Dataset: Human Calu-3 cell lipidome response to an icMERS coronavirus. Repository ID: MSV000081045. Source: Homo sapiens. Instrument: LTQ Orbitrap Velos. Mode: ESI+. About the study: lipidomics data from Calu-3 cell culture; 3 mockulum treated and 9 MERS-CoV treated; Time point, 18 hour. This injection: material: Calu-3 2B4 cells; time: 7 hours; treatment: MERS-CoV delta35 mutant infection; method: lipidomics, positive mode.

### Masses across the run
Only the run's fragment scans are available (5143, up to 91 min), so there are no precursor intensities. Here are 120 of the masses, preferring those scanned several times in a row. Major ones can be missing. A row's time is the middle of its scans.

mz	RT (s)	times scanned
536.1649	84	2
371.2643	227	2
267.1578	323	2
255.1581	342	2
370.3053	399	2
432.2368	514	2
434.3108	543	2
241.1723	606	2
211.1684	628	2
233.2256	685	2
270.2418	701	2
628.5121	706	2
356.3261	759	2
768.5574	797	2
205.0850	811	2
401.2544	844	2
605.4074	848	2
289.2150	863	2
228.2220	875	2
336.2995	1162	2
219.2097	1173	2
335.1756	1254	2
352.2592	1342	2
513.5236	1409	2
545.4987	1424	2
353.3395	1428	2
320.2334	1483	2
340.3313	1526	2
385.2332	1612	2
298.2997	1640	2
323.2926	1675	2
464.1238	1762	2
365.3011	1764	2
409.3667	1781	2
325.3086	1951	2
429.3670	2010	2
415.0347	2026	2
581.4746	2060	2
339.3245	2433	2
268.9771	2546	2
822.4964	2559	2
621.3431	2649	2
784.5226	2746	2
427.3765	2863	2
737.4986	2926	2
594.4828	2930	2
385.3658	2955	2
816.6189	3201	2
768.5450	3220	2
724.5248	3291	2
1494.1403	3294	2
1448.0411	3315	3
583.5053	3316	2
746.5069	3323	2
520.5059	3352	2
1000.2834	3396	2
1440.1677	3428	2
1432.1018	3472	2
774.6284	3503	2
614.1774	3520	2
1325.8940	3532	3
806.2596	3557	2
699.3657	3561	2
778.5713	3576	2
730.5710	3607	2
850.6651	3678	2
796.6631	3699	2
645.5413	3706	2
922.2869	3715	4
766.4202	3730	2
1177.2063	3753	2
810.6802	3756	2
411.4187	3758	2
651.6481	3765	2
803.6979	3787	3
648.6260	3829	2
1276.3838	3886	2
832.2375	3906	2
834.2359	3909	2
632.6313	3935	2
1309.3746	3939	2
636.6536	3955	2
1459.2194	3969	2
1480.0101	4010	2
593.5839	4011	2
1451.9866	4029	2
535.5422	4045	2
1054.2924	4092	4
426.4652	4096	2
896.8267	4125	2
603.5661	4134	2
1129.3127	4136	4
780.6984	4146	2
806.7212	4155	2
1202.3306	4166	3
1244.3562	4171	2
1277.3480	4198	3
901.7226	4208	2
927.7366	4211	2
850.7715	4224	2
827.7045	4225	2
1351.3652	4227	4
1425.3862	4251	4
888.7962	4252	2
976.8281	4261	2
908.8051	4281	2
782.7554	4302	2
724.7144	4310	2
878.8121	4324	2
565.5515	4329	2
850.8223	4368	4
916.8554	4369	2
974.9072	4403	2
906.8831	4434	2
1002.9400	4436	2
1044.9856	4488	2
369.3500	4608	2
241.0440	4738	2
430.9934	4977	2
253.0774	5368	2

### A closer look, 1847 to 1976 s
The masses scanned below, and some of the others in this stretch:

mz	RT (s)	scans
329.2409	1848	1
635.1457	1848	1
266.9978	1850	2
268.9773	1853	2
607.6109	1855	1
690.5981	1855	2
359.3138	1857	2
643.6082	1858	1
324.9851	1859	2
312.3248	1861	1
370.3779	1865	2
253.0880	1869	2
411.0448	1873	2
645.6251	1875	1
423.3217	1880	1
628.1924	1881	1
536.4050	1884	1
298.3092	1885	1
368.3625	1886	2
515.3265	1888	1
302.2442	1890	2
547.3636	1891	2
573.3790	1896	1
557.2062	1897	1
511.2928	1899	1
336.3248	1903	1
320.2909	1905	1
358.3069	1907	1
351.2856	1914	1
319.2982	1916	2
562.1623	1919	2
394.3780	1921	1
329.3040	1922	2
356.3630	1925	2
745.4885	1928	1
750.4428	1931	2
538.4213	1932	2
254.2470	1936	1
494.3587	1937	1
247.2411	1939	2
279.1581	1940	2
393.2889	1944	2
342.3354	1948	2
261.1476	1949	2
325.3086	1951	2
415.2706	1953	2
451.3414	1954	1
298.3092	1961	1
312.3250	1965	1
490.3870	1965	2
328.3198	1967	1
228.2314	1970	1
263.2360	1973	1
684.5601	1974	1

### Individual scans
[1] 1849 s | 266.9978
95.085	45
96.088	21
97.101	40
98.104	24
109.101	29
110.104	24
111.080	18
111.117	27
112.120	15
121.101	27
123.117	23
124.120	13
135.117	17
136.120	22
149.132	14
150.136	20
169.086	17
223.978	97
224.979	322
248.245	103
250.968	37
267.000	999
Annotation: No formula scored well. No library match.

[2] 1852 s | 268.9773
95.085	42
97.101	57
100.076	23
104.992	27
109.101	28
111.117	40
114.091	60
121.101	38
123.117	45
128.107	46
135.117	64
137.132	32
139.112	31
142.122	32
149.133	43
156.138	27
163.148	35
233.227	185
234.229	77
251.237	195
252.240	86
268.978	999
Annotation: No formula scored well. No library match.

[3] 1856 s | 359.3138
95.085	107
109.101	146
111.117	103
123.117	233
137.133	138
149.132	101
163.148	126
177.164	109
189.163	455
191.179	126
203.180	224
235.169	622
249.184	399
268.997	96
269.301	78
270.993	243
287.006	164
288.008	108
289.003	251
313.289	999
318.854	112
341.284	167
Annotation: Ion formula probably C21H43O4+. A better scan would help confirm this.

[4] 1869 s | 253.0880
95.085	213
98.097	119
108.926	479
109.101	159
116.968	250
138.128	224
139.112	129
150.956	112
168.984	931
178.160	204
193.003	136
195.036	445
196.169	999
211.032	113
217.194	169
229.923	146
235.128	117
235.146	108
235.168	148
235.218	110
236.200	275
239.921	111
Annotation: Small ions: 139.112 C9H15O+, 109.101 C8H13+, 95.085 C7H11+. No formula scored well. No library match.

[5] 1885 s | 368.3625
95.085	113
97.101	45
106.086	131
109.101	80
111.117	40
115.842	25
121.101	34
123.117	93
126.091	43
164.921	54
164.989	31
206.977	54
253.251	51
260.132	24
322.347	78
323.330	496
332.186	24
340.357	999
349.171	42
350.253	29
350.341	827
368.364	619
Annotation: Small ions: 123.117 C9H15+, 109.101 C8H13+, 106.086 C4H12NO2+, 95.085 C7H11+. No formula scored well. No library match.

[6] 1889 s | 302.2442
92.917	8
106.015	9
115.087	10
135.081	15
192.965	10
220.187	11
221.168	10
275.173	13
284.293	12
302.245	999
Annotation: The ion is C18H33NNaO+. Another ion of the same compound would help confirm this.

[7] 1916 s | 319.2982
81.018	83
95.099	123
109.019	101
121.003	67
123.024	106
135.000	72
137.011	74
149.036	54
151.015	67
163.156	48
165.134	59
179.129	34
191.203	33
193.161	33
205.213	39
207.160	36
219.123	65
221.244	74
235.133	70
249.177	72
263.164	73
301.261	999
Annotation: The ion is C22H39O+. A better scan would help confirm this. Much of the strong signal is not assigned to this ion.

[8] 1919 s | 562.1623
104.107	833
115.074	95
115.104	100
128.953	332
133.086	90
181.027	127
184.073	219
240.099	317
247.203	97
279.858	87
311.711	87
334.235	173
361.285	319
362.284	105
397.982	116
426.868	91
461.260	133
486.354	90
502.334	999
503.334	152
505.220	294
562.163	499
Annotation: Small ions: 133.086 C6H13O3+, 104.107 C5H14NO+. No formula scored well. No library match.

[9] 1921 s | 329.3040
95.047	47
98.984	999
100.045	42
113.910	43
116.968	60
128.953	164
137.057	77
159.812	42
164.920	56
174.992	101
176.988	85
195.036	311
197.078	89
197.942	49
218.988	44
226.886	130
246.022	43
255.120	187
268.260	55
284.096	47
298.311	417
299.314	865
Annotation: Ion formula probably C20H41O3+. A better scan would help confirm this.

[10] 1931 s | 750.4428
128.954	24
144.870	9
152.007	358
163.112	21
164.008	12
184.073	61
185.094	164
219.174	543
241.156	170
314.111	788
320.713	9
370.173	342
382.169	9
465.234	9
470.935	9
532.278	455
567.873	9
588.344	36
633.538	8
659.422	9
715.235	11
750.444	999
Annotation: Ion C44H61N3NaO6+, likely [M+Na]+ of C44H61N3O6; structure open. Estimated probability 0.85.
Peak assignments: 152.007 = C3H3N3NaO3+ | 185.094 = C11H14NaO+ | 219.174 = C15H23O+ | 241.156 = C15H22NaO+ | 314.111 = C14H17N3NaO4+ | 370.173 = C18H25N3NaO4+ | 532.278 = C29H39N3NaO5+ | 750.444 = precursor
Candidates for C44H61N3O6 [M+Na]+, with the chance of each: CC(C)(C)c1cc(Cn2c(=O)n(Cc3cc(C(C)(C)C)c(O)c(C(C)(C)C)c3)c(=O)n(Cc3cc(C(C)(C)C)c(O)c(C(C)(C)C)c3)c2=O)ccc1O 24% | CCCCc1cc(O)ccc1Cn1c(=O)n(Cc2cc(CCCC)c(O)c(CCCC)c2)c(=O)n(Cc2cc(CCCC)c(O)c(CCCC)c2)c1=O 3% | not listed 73%

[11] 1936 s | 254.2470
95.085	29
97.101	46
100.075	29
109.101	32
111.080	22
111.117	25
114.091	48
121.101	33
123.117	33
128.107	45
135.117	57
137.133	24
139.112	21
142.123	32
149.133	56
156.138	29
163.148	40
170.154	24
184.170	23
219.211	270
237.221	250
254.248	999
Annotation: Ion C16H32NO+, likely [M+H]+ of C16H31NO; structure open. Estimated probability 0.91.
Peak assignments: 95.085 = C7H11+ | 97.101 = C7H13+ | 100.075 = C5H10NO+ | 109.101 = C8H13+ | 111.080 = C7H11O+ | 111.117 = C8H15+ | 114.091 = C6H12NO+ | 121.101 = C9H13+ | 123.117 = C9H15+ | 128.107 = C7H14NO+ | 135.117 = C10H15+ | 137.133 = C10H17+ | 139.112 = C9H15O+ | 142.123 = C8H16NO+ | 156.138 = C9H18NO+ loss of C7H14 | 170.154 = C10H20NO+ loss of C6H12 | 184.170 = C11H22NO+ loss of C5H10 | 219.211 = C16H27+ loss of H2O + NH3 | 237.221 = C16H29O+ loss of NH3 | 254.248 = precursor

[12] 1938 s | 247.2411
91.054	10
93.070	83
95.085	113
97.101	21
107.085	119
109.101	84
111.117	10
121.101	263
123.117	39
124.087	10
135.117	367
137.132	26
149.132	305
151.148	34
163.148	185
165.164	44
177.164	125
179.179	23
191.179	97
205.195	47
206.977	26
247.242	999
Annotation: The ion is C18H31+. Estimated probability 1.00.
Peak assignments: 93.070 = C7H9+ | 95.085 = C7H11+ | 97.101 = C7H13+ | 107.085 = C8H11+ | 109.101 = C8H13+ | 121.101 = C9H13+ | 123.117 = C9H15+ | 135.117 = C10H15+ | 137.132 = C10H17+ | 149.132 = C11H17+ loss of C7H14 | 151.148 = C11H19+ loss of C7H12 | 163.148 = C12H19+ loss of C6H12 | 165.164 = C12H21+ loss of C6H10 | 177.164 = C13H21+ loss of C5H10 | 179.179 = C13H23+ loss of C5H8 | 191.179 = C14H23+ loss of C4H8 | 205.195 = C15H25+ loss of C3H6 | 247.242 = precursor

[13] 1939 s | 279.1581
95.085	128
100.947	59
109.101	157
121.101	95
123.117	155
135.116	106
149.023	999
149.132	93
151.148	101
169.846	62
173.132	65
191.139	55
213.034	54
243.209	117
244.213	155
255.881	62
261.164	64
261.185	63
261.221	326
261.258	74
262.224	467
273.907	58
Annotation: Ion C16H23O4+, likely [M+H]+ of C16H22O4; structure open. A better scan would help confirm this. Estimated probability 0.89.
Peak assignments: 95.085 = C7H11+ | 109.101 = C8H13+ | 121.101 = C9H13+ | 123.117 = C9H15+ | 135.116 = C10H15+ | 149.023 = C8H5O3+ | 149.132 = C11H17+ | 151.148 = C11H19+ | 173.132 = C13H17+
Candidates for C16H22O4 [M+H]+, with the chance of each: Dibutyl phthalate, CCCCOC(=O)c1ccccc1C(=O)OCCCC 27% | Octyl hydrogen phthalate, CCCCCCCCOC(=O)c1ccccc1C(=O)O 3% | Diisobutyl phthalate, CC(C)COC(=O)c1ccccc1C(=O)OCC(C)C 3% | not listed 67%

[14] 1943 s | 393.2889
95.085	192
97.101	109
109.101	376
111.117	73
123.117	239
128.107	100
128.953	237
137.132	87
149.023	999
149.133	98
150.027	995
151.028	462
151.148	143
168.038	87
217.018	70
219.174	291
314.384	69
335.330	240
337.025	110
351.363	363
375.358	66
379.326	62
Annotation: Small ions: 151.148 C11H19+, 149.133 C11H17+, 137.132 C10H17+, 128.107 C7H14NO+, 123.117 C9H15+, 111.117 C8H15+, 109.101 C8H13+, 97.101 C7H13+, 95.085 C7H11+. No formula scored well. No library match.

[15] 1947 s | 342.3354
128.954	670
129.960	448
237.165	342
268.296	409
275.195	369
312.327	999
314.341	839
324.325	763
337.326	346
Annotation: The ion is C21H44NO2+. Estimated probability 0.96.
Peak assignments: 312.327 = C20H42NO+ loss of CH2O | 314.341 = C20H44NO+ loss of CO | 324.325 = C21H42NO+ loss of H2O

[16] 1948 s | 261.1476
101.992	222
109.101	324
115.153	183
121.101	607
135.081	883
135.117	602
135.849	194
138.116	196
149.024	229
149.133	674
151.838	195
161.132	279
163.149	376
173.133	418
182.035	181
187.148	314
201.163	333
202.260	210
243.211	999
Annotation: The ion is C16H21O3+. A better scan would help confirm this. Estimated probability 0.97.
Peak assignments: 109.101 = C8H13+ | 121.101 = C9H13+ | 135.081 = C9H11O+ | 135.117 = C10H15+ | 149.024 = C8H5O3+ | 149.133 = C11H17+ | 161.132 = C12H17+ | 187.148 = C14H19+ loss of C2H2O3

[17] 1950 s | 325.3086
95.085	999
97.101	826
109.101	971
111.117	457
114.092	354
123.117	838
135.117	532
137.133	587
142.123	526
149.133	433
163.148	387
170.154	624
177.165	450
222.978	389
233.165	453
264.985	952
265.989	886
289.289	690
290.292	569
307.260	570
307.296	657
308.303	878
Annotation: Ion C21H41O2+, likely [M+H]+ of C21H40O2; structure open.

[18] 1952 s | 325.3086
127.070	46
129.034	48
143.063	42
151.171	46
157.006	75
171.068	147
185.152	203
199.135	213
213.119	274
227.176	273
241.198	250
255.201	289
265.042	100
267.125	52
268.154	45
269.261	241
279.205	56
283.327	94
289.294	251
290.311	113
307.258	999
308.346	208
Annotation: Ion formula probably C21H41O2+. A better scan would help confirm this. Much of the strong signal is not assigned to this ion.

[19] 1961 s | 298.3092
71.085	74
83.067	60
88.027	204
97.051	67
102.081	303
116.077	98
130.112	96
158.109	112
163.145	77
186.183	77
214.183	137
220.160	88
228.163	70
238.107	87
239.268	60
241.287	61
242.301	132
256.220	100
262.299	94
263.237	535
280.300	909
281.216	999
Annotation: Ion C19H40NO+, likely [M+H]+ of C19H39NO; structure open.

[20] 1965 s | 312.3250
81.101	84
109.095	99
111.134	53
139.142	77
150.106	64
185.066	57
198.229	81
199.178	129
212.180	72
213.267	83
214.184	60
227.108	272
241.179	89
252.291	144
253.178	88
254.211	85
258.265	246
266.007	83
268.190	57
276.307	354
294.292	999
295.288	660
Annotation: Ion formula probably C20H42NO+.

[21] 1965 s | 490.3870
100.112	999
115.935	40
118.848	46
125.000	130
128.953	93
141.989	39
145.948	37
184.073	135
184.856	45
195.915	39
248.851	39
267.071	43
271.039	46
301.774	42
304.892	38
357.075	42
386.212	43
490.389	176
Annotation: Ion formula probably C30H52NO4+. A better scan would help confirm this. Estimated probability 0.83.
Peak assignments: 100.112 = C6H14N+ | 490.389 = precursor

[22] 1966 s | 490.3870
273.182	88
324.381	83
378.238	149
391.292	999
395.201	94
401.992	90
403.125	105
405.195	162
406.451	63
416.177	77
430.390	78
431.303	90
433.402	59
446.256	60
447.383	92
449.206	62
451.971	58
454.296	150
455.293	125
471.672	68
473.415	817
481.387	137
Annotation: Ion formula probably C30H52NO4+. Much of the strong signal is not assigned to this ion.

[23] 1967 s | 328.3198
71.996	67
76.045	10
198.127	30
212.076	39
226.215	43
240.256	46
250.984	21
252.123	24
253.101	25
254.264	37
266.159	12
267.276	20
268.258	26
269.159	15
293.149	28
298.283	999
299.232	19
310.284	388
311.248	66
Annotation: Ion formula probably C20H42NO2+. Much of the strong signal is not assigned to this ion.

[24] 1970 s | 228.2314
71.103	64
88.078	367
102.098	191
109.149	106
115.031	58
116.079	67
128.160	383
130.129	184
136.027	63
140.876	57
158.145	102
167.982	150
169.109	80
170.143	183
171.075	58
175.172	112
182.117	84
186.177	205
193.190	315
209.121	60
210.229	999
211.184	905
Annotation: Ion formula probably C14H30NO+. A better scan would help confirm this. Much of the strong signal is not assigned to this ion.

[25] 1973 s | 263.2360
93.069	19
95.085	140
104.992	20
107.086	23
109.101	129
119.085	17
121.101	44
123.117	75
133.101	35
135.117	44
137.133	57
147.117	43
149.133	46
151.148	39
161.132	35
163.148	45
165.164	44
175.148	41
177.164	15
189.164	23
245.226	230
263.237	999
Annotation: The ion is C18H31O+. Estimated probability 1.00.
Peak assignments: 93.069 = C7H9+ | 95.085 = C7H11+ | 107.086 = C8H11+ | 109.101 = C8H13+ | 119.085 = C9H11+ | 121.101 = C9H13+ | 123.117 = C9H15+ | 133.101 = C10H13+ | 135.117 = C10H15+ | 137.133 = C10H17+ | 147.117 = C11H15+ | 149.133 = C11H17+ | 151.148 = C11H19+ | 161.132 = C12H17+ | 163.148 = C12H19+ | 165.164 = C12H21+ loss of C6H10O | 175.148 = C13H19+ loss of C5H12O | 177.164 = C13H21+ loss of C5H10O | 189.164 = C14H21+ loss of C4H10O | 245.226 = C18H29+ loss of H2O | 263.237 = precursor

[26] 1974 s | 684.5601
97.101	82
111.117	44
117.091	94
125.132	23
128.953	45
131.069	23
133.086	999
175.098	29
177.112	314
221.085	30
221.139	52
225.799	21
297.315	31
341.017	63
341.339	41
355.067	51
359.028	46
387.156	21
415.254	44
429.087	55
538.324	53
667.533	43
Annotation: [M+NH4]+ of C36H74O10; a weak lead is CCCCCCCCCCCCCCCCCCOCCOCCOCCOCCOCCOCCOCCOCCOCCO or something close to it. Estimated probability 0.61.
Peak assignments: 97.101 = C7H13+ | 111.117 = C8H15+ | 117.091 = C6H13O2+ | 415.254 = C18H39O10+ | 667.533 = C36H75O10+ loss of NH3

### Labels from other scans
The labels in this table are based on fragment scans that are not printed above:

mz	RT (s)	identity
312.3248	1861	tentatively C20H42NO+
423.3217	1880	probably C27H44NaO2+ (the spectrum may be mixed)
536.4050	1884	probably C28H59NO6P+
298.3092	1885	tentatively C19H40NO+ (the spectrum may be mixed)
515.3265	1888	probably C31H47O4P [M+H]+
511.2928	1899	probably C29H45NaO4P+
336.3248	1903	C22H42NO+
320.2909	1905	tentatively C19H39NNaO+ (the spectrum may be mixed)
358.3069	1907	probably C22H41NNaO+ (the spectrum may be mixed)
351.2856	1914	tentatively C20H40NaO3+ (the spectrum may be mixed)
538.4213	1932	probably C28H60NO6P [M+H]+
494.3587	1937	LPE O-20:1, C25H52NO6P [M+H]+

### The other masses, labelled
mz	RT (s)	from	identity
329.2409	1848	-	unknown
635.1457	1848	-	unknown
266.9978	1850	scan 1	unknown
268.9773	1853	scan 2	unknown
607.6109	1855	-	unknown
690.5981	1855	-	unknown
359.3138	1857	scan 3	tentatively C21H43O4+
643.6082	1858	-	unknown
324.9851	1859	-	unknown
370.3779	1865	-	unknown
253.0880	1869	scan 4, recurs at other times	unknown (perhaps background, or a peak's tail)
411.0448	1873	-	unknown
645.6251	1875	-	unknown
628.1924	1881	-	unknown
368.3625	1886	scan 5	unknown
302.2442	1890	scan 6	probably C18H33NNaO+
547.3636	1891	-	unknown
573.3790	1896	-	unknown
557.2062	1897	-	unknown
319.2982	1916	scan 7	probably C22H39O+ (the spectrum may be mixed)
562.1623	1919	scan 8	unknown
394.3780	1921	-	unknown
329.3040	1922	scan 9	tentatively C20H41O3+
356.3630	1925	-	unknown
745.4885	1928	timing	probably [M+NH4]+ of the molecule that gives 750.4428 (C44H61N3O6)
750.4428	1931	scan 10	probably C44H61N3O6 [M+Na]+
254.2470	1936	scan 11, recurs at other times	probably C16H31NO [M+H]+ (perhaps background, or a peak's tail)
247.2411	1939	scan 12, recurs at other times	C18H31+ (perhaps background, or a peak's tail)
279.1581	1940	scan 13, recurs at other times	probably C16H22O4 [M+H]+ (perhaps background, or a peak's tail)
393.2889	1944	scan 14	unknown
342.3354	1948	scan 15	C21H44NO2+
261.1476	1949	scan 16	probably C16H21O3+
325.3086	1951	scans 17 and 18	probably C21H40O2 [M+H]+
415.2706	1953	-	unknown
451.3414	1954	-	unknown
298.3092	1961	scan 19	probably C19H39NO [M+H]+
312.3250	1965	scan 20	tentatively C20H42NO+
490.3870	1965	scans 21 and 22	tentatively C30H52NO4+
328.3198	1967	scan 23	tentatively C20H42NO2+ (the spectrum may be mixed)
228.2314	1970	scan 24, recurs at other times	tentatively C14H30NO+ (the spectrum may be mixed) (perhaps background, or a peak's tail)
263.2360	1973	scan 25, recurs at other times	C18H31O+ (perhaps background, or a peak's tail)
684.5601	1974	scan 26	tentatively CCCCCCCCCCCCCCCCCCOCCOCCOCCOCCOCCOCCOCCOCCOCCO or an isomer, C36H74O10 [M+NH4]+, usually a lab contaminant

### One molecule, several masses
- At 1931 s, 2 masses probably come from one molecule, C44H61N3O6: 750.4428 [M+Na]+ and 745.4885 [M+NH4]+.